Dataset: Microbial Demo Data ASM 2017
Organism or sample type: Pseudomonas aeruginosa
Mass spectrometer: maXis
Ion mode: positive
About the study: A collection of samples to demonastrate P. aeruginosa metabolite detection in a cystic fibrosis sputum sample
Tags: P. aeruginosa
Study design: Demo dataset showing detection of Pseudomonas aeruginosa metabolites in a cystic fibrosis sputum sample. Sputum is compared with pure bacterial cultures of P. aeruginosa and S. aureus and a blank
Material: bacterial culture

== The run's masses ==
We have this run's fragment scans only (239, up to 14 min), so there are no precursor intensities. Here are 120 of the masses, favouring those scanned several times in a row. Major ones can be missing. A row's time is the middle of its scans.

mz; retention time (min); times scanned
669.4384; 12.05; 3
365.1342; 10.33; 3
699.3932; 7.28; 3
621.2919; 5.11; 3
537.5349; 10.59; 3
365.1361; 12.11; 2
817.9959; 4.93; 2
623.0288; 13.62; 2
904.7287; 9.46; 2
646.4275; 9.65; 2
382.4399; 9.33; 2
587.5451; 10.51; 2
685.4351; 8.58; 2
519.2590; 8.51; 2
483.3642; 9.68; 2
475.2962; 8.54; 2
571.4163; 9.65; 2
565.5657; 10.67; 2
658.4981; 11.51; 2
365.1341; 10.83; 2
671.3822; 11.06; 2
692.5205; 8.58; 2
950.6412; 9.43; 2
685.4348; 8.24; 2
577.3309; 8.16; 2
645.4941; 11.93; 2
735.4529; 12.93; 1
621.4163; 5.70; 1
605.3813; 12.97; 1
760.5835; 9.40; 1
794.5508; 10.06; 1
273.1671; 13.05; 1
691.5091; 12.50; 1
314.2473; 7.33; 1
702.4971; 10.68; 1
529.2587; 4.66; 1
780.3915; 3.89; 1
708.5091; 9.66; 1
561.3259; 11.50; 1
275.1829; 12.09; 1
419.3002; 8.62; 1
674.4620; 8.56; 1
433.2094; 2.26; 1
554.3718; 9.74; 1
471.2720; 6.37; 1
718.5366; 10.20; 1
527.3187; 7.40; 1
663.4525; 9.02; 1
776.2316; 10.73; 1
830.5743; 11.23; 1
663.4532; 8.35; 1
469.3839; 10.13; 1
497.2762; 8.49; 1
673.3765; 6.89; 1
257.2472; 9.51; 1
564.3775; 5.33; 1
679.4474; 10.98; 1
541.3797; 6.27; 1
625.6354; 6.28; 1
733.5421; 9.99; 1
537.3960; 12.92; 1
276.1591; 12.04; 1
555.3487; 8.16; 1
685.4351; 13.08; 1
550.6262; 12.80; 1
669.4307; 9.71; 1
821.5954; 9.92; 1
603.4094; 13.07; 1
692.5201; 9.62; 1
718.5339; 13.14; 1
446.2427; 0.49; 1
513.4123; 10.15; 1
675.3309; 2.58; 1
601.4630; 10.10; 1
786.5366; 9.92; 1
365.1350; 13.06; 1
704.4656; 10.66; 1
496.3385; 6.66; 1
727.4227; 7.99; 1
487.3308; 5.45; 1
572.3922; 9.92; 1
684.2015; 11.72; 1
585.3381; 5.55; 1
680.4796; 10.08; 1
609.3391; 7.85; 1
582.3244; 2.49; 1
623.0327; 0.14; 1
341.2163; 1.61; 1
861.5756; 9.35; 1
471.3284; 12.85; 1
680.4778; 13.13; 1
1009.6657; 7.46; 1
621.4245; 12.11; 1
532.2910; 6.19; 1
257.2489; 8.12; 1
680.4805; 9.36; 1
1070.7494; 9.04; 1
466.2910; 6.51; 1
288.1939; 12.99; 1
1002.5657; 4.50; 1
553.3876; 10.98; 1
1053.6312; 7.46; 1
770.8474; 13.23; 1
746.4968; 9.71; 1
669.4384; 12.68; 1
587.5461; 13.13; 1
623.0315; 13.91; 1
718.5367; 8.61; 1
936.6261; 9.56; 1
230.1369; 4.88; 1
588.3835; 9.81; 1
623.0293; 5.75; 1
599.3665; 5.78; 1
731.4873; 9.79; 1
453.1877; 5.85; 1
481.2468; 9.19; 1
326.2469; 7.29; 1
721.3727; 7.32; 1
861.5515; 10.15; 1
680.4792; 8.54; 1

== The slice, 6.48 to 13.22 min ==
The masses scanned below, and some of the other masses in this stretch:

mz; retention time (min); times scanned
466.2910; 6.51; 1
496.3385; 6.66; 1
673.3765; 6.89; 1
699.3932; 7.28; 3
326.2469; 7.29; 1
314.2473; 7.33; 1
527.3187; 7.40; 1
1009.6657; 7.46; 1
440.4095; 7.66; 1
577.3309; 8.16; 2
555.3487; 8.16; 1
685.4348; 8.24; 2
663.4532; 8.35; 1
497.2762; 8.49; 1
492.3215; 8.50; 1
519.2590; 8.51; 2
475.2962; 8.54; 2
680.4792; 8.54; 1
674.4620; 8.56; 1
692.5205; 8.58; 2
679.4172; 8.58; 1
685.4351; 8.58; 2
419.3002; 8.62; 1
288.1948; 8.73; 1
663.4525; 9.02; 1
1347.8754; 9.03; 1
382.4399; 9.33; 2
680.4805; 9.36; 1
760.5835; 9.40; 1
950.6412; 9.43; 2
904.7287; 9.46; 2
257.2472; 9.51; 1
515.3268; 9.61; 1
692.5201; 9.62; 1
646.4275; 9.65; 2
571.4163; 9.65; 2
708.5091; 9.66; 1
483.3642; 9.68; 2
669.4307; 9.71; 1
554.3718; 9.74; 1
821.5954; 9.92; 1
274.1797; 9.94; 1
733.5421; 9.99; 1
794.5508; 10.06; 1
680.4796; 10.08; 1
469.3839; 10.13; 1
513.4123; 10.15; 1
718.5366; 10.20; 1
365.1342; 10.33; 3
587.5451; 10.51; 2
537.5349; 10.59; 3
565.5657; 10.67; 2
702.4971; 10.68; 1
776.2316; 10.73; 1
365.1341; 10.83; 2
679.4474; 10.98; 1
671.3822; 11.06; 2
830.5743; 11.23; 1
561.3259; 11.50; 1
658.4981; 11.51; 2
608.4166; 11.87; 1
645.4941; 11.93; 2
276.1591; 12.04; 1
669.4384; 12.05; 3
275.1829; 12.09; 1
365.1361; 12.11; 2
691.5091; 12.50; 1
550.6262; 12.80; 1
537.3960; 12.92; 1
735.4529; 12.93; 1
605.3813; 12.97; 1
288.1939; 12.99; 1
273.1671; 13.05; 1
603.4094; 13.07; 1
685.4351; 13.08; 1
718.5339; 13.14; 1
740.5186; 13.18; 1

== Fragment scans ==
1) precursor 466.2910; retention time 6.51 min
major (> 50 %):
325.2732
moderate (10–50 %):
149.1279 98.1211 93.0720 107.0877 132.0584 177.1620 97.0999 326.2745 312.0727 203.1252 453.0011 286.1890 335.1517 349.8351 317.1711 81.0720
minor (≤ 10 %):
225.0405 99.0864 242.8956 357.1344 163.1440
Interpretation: Best ion formula, uncertain: C22H45NO7P+.

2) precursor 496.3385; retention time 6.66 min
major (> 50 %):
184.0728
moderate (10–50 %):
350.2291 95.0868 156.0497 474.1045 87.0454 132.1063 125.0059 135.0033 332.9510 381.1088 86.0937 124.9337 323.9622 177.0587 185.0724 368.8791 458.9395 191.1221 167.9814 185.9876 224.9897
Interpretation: Best ion formula, uncertain: C24H51NO7P+.

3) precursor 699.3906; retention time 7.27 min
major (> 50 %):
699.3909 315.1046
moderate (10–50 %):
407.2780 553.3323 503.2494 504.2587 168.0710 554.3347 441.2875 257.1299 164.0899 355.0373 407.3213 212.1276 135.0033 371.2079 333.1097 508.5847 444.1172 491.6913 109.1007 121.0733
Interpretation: The ion is C34H60NaO13+. This scan alone may not settle the call.

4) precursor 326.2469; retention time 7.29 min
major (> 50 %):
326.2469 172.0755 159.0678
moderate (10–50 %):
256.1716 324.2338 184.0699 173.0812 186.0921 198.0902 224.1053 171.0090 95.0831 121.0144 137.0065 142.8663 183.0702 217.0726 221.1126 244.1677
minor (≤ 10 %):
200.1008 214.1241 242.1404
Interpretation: The ion is C22H32NO+.

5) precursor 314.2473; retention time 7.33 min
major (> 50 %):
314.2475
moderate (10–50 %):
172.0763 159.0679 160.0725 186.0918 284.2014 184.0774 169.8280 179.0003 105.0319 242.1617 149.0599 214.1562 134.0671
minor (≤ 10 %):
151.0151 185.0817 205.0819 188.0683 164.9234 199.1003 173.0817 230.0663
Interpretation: Best ion formula, uncertain: C21H32NO+.

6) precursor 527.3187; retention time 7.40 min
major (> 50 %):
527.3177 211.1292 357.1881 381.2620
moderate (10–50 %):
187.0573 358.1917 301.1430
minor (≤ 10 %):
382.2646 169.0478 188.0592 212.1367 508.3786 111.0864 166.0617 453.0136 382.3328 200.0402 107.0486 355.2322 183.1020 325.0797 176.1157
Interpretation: The ion is C26H48NaO9+. Likely class: Fatty Acyls.
Annotated peaks: 527.3177 C26H48NaO9+ (precursor); 381.2620 C20H38NaO5+; 357.1881 C16H30NaO7+; 355.2322 C16H35O8+; 187.0573 C6H12NaO5+; 183.1020 C10H15O3+; 169.0478 C6H10NaO4+; 107.0486 C7H7O+

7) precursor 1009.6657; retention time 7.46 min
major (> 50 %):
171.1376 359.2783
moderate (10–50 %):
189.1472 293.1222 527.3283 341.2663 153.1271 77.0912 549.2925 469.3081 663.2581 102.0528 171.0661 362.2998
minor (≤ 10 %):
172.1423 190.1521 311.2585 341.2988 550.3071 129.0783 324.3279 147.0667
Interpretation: [2M+H]+ of C26H48O9; a weak lead is Rha-C10-C10, CCCCCCCC(CC(=O)O)OC(=O)CC(CCCCCCC)OC1OC(C)C(O)C(O)C1O or something close to it. Another ion of the same compound would help confirm this.
Annotated peaks: 359.2783 C20H39O5+; 311.2585 C19H35O3+; 293.1222 C12H21O8+; 171.1376 C10H19O2+; 171.0661 C8H11O4+; 153.1271 C10H17O+

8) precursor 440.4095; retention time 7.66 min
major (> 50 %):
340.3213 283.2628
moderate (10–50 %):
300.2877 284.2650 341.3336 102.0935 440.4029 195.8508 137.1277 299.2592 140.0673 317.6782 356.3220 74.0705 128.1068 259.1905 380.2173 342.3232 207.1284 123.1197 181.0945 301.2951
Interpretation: Best ion formula, uncertain: C27H54NO3+.

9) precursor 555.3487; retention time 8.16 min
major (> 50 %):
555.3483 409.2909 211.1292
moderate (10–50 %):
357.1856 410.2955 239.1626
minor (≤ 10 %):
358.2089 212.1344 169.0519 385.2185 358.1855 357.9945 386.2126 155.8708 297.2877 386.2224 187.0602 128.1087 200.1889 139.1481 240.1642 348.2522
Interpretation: The ion is C28H52NaO9+.

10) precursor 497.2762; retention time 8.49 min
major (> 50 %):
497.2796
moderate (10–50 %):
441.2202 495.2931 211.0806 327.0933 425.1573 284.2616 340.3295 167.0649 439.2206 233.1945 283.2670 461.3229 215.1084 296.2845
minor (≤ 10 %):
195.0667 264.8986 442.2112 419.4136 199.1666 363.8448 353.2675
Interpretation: Best ion formula, uncertain: C28H43NaO4P+. Another ion of the same compound would help confirm this.

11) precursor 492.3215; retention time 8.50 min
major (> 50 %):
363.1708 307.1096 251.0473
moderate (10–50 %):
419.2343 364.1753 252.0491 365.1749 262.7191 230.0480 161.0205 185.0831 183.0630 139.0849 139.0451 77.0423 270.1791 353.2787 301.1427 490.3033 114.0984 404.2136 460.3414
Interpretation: Best ion formula, uncertain: C28H47NO4P+. Another ion of the same compound would help confirm this.

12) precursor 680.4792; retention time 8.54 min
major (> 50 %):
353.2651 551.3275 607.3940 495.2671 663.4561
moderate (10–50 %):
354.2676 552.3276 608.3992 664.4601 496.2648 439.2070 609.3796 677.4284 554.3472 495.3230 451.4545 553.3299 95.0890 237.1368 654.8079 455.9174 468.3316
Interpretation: Best ion formula, uncertain: C42H67NO4P+.

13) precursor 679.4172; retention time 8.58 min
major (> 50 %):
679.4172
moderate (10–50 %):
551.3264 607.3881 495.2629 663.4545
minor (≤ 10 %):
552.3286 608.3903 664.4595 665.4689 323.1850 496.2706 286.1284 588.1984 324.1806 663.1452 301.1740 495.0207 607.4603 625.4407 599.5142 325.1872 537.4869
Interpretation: Best ion formula, uncertain: C39H60NaO8+. Another ion of the same compound would help confirm this.

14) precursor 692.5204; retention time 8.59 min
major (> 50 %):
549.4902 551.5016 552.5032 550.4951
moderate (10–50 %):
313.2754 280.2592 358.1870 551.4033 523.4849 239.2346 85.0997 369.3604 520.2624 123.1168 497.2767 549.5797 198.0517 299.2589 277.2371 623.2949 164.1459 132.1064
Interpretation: Best ion formula, uncertain: C37H75NO8P+.

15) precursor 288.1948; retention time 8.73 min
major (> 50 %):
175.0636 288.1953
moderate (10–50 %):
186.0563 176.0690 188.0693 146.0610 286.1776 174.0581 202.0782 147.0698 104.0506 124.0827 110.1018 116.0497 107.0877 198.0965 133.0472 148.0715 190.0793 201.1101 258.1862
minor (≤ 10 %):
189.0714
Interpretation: Best ion formula, uncertain: C18H26NO2+.

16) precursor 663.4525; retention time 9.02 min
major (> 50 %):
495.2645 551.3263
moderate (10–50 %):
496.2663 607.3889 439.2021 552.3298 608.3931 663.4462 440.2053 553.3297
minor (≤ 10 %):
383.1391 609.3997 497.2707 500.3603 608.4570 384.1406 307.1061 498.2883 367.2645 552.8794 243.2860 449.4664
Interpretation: [M+H]+ of C42H63O4P, probably Tris(2,4-di-tert-butylphenyl)phosphate, CC(C)(C)c1ccc(OP(=O)(Oc2ccc(C(C)(C)C)cc2C(C)(C)C)Oc2ccc(C(C)(C)C)cc2C(C)(C)C)c(C(C)(C)C)c1.

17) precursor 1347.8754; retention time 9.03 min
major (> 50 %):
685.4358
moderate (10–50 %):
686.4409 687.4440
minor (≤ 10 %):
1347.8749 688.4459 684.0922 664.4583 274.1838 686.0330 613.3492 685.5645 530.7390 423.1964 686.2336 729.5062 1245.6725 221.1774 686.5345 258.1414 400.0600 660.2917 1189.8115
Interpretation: Comes out with scan 16, and the two masses fit one molecule, C42H63O4P, as [M+H]+ there and [2M+Na]+ here. That would make the ion C84H126NaO8P2+.

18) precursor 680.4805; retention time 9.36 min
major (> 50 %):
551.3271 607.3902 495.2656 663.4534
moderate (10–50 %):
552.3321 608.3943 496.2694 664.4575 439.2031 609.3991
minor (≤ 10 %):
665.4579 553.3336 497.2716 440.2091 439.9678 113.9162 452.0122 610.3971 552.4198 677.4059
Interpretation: [M+NH4]+ of C42H63O4P; probably Tris(2,4-di-tert-butylphenyl)phosphate, CC(C)(C)c1ccc(OP(=O)(Oc2ccc(C(C)(C)C)cc2C(C)(C)C)Oc2ccc(C(C)(C)C)cc2C(C)(C)C)c(C(C)(C)C)c1 or a near isomer. Likely class: Organic phosphoric acids and derivatives.
Possible structures for C42H63O4P [M+NH4]+ (probability): 0.40 Tris(2,4-di-tert-butylphenyl)phosphate, CC(C)(C)c1ccc(OP(=O)(Oc2ccc(C(C)(C)C)cc2C(C)(C)C)Oc2ccc(C(C)(C)C)cc2C(C)(C)C)c(C(C)(C)C)c1; 0.60 none of these
Annotated peaks: 663.4534 C42H64O4P+ loss of NH3; 607.3902 C38H56O4P+ loss of C4H11N; 551.3271 C34H48O4P+; 495.2656 C30H40O4P+; 439.2031 C26H32O4P+

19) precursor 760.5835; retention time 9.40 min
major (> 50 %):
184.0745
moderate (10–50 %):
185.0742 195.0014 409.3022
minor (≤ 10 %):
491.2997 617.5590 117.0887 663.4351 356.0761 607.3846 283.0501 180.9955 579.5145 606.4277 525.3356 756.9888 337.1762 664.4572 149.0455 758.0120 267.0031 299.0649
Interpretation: The ion is C42H83NO8P+.

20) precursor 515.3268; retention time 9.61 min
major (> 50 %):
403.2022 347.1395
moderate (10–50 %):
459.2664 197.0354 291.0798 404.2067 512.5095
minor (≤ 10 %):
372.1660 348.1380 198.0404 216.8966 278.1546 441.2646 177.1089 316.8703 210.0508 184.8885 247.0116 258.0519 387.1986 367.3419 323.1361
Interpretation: C31H48O4P+; most likely C31H47O4P as [M+H]+. No structure assigned. This scan alone may not settle the call.
Possible structures for C31H47O4P [M+H]+ (probability): 0.05 CC(=O)CP(=O)(Oc1ccc(C(C)(C)C)cc1C(C)(C)C)Oc1ccc(C(C)(C)C)cc1C(C)(C)C (in silico); 0.05 CC(C)(C)c1cc2c(c(C(C)(C)C)c1)OP(=O)(O)Oc1c(cc(C(C)(C)C)cc1C(C)(C)C)CCC2; 0.90 none of these
Annotated peaks: 459.2664 C27H40O4P+ loss of C4H8; 403.2022 C23H32O4P+; 197.0354 C9H10O3P+

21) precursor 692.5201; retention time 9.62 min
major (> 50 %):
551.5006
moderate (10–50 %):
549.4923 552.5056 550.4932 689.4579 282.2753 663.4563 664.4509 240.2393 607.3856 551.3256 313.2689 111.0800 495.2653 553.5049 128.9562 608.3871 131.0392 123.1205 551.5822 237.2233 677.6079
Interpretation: Best ion formula, uncertain: C37H75NO8P+.

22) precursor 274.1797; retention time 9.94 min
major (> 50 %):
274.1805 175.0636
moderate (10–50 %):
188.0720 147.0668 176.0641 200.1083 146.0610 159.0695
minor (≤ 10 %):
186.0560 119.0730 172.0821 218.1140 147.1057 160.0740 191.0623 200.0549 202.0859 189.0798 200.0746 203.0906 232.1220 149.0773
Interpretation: C17H24NO2+; most likely C17H23NO2 as [M+H]+. No structure assigned.

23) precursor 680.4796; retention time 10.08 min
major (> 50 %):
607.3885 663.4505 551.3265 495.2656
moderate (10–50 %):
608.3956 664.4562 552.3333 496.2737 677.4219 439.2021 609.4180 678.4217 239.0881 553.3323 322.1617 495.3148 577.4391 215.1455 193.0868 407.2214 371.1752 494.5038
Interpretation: Best ion formula, uncertain: C42H67NO4P+.

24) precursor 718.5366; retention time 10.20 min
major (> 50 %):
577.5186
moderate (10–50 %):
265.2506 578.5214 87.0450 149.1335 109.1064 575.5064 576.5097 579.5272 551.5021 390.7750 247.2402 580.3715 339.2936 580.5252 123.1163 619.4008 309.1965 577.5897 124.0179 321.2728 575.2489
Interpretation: C39H77NO8P+; most likely C39H76NO8P as [M+H]+. No structure assigned.

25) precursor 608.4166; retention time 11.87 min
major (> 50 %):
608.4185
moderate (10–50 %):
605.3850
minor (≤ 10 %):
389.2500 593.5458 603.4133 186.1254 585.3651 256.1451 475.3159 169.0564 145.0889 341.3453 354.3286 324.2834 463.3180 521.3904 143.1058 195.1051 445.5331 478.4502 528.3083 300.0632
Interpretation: Best ion formula, uncertain: C36H60NNaO3P+. Another ion of the same compound would help confirm this.

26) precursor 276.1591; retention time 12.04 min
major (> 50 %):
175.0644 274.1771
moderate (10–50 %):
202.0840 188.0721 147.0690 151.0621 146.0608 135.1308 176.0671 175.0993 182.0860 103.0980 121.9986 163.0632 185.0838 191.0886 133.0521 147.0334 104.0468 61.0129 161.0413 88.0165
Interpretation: Best ion formula, uncertain: C16H22NO3+.

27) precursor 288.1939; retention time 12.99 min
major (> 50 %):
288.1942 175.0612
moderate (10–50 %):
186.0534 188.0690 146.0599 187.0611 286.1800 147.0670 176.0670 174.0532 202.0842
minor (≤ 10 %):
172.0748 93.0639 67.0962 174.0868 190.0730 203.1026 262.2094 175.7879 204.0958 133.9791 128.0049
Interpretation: Best ion formula, uncertain: C18H26NO2+.

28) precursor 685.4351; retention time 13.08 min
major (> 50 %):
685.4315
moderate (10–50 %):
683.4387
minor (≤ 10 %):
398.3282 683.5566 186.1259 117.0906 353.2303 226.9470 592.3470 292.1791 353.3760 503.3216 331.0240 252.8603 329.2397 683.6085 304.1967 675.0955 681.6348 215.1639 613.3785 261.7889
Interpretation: The ion is C42H63NaO4P+. Another ion of the same compound would help confirm this.

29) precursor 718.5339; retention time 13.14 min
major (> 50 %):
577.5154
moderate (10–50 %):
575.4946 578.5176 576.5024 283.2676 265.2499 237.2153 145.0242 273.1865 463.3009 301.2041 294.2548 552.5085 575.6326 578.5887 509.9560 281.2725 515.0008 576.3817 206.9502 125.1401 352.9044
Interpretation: Best ion formula, uncertain: C39H77NO8P+.

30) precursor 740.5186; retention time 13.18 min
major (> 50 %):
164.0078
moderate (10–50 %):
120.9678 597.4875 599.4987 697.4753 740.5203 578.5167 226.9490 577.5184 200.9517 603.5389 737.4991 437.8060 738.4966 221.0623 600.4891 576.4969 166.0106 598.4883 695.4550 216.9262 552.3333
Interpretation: C39H76NNaO8P+; most likely C39H76NO8P as [M+Na]+. No structure assigned.

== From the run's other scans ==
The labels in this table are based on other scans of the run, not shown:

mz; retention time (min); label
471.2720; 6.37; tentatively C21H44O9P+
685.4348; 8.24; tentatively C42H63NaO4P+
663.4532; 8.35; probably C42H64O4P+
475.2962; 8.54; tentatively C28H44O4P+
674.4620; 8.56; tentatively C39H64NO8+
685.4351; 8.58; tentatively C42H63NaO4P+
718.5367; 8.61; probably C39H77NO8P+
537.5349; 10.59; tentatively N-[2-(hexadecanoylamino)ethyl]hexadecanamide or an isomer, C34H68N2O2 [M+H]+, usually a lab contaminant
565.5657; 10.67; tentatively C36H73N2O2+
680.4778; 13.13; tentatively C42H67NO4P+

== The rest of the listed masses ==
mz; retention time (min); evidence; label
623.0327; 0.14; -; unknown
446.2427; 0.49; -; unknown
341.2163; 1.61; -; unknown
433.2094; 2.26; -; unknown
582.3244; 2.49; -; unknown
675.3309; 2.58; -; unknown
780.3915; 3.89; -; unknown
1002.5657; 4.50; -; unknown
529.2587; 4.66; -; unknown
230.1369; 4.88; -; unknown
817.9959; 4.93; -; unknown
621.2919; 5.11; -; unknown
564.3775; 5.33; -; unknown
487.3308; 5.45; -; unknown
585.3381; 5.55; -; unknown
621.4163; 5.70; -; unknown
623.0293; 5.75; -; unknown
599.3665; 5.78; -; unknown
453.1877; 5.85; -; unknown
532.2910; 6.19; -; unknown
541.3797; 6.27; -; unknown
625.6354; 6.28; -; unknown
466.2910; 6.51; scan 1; tentatively C22H45NO7P+
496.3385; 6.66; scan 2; tentatively C24H51NO7P+
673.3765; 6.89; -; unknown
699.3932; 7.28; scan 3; probably C34H60NaO13+
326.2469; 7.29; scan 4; probably C22H32NO+
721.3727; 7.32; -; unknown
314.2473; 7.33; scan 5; tentatively C21H32NO+
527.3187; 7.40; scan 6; C26H48NaO9+
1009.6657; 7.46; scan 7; tentatively Rha-C10-C10 or an isomer, C26H48O9 [2M+H]+
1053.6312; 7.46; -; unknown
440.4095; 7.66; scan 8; tentatively C27H54NO3+
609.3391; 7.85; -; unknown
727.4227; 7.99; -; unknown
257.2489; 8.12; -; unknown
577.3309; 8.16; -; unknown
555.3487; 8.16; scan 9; probably C28H52NaO9+
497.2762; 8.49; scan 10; tentatively C28H43NaO4P+
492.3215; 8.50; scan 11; tentatively C28H47NO4P+
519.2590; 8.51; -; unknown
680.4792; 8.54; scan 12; tentatively C42H67NO4P+
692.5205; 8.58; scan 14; tentatively C37H75NO8P+
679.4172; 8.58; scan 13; tentatively C39H60NaO8+
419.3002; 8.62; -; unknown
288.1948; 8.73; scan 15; tentatively C18H26NO2+
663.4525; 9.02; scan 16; likely Tris(2,4-di-tert-butylphenyl)phosphate, C42H63O4P [M+H]+, usually a lab contaminant
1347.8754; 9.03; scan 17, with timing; probably [2M+Na]+ of the molecule that gives 663.4525 (likely Tris(2,4-di-tert-butylphenyl)phosphate), usually a lab contaminant
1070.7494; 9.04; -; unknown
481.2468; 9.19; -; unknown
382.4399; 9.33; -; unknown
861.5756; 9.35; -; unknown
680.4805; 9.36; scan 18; likely Tris(2,4-di-tert-butylphenyl)phosphate or an isomer, C42H63O4P [M+NH4]+, usually a lab contaminant
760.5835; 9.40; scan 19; probably C42H83NO8P+
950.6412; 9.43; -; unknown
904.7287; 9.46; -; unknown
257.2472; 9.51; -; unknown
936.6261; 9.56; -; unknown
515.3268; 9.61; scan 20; probably C31H47O4P [M+H]+
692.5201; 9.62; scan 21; tentatively C37H75NO8P+
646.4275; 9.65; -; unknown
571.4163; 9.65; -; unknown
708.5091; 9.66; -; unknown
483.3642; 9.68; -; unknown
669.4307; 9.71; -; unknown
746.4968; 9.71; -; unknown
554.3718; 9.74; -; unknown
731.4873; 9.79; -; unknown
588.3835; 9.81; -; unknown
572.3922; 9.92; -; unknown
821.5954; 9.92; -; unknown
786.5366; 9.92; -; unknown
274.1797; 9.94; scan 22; probably C17H23NO2 [M+H]+
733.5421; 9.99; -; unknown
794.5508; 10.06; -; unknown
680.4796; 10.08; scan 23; tentatively C42H67NO4P+
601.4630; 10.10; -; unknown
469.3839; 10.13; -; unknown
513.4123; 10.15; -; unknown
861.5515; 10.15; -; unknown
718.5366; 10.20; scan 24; probably C39H76NO8P [M+H]+
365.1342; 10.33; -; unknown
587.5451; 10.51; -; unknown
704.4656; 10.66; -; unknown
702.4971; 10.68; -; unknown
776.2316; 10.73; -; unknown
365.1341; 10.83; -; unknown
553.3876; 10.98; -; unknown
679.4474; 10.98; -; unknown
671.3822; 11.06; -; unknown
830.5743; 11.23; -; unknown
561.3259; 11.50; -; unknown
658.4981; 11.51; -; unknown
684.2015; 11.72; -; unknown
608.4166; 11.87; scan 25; tentatively C36H60NNaO3P+
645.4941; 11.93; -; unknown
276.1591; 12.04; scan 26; tentatively C16H22NO3+
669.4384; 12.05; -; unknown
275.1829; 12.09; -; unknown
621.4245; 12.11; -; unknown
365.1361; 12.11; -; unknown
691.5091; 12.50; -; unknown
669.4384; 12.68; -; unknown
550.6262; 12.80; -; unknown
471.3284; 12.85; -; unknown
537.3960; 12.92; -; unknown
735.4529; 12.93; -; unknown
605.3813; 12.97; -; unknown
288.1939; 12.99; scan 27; tentatively C18H26NO2+
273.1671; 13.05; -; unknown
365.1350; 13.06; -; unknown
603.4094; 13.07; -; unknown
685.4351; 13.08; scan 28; probably C42H63NaO4P+
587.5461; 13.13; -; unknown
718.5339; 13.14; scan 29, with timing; probably [M+H]+ of the molecule that gives 740.5186 (C39H76NO8P)
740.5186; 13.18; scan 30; probably C39H76NO8P [M+Na]+
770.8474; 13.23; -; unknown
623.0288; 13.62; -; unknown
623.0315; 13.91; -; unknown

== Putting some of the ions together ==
- At 9.02 min, 2 masses probably come from one molecule, likely Tris(2,4-di-tert-butylphenyl)phosphate (C42H63O4P), usually a lab contaminant: 663.4525 [M+H]+ and 1347.8754 [2M+Na]+.
- At 13.18 min, 2 masses probably come from one molecule, C39H76NO8P: 740.5186 [M+Na]+ and 718.5339 [M+H]+.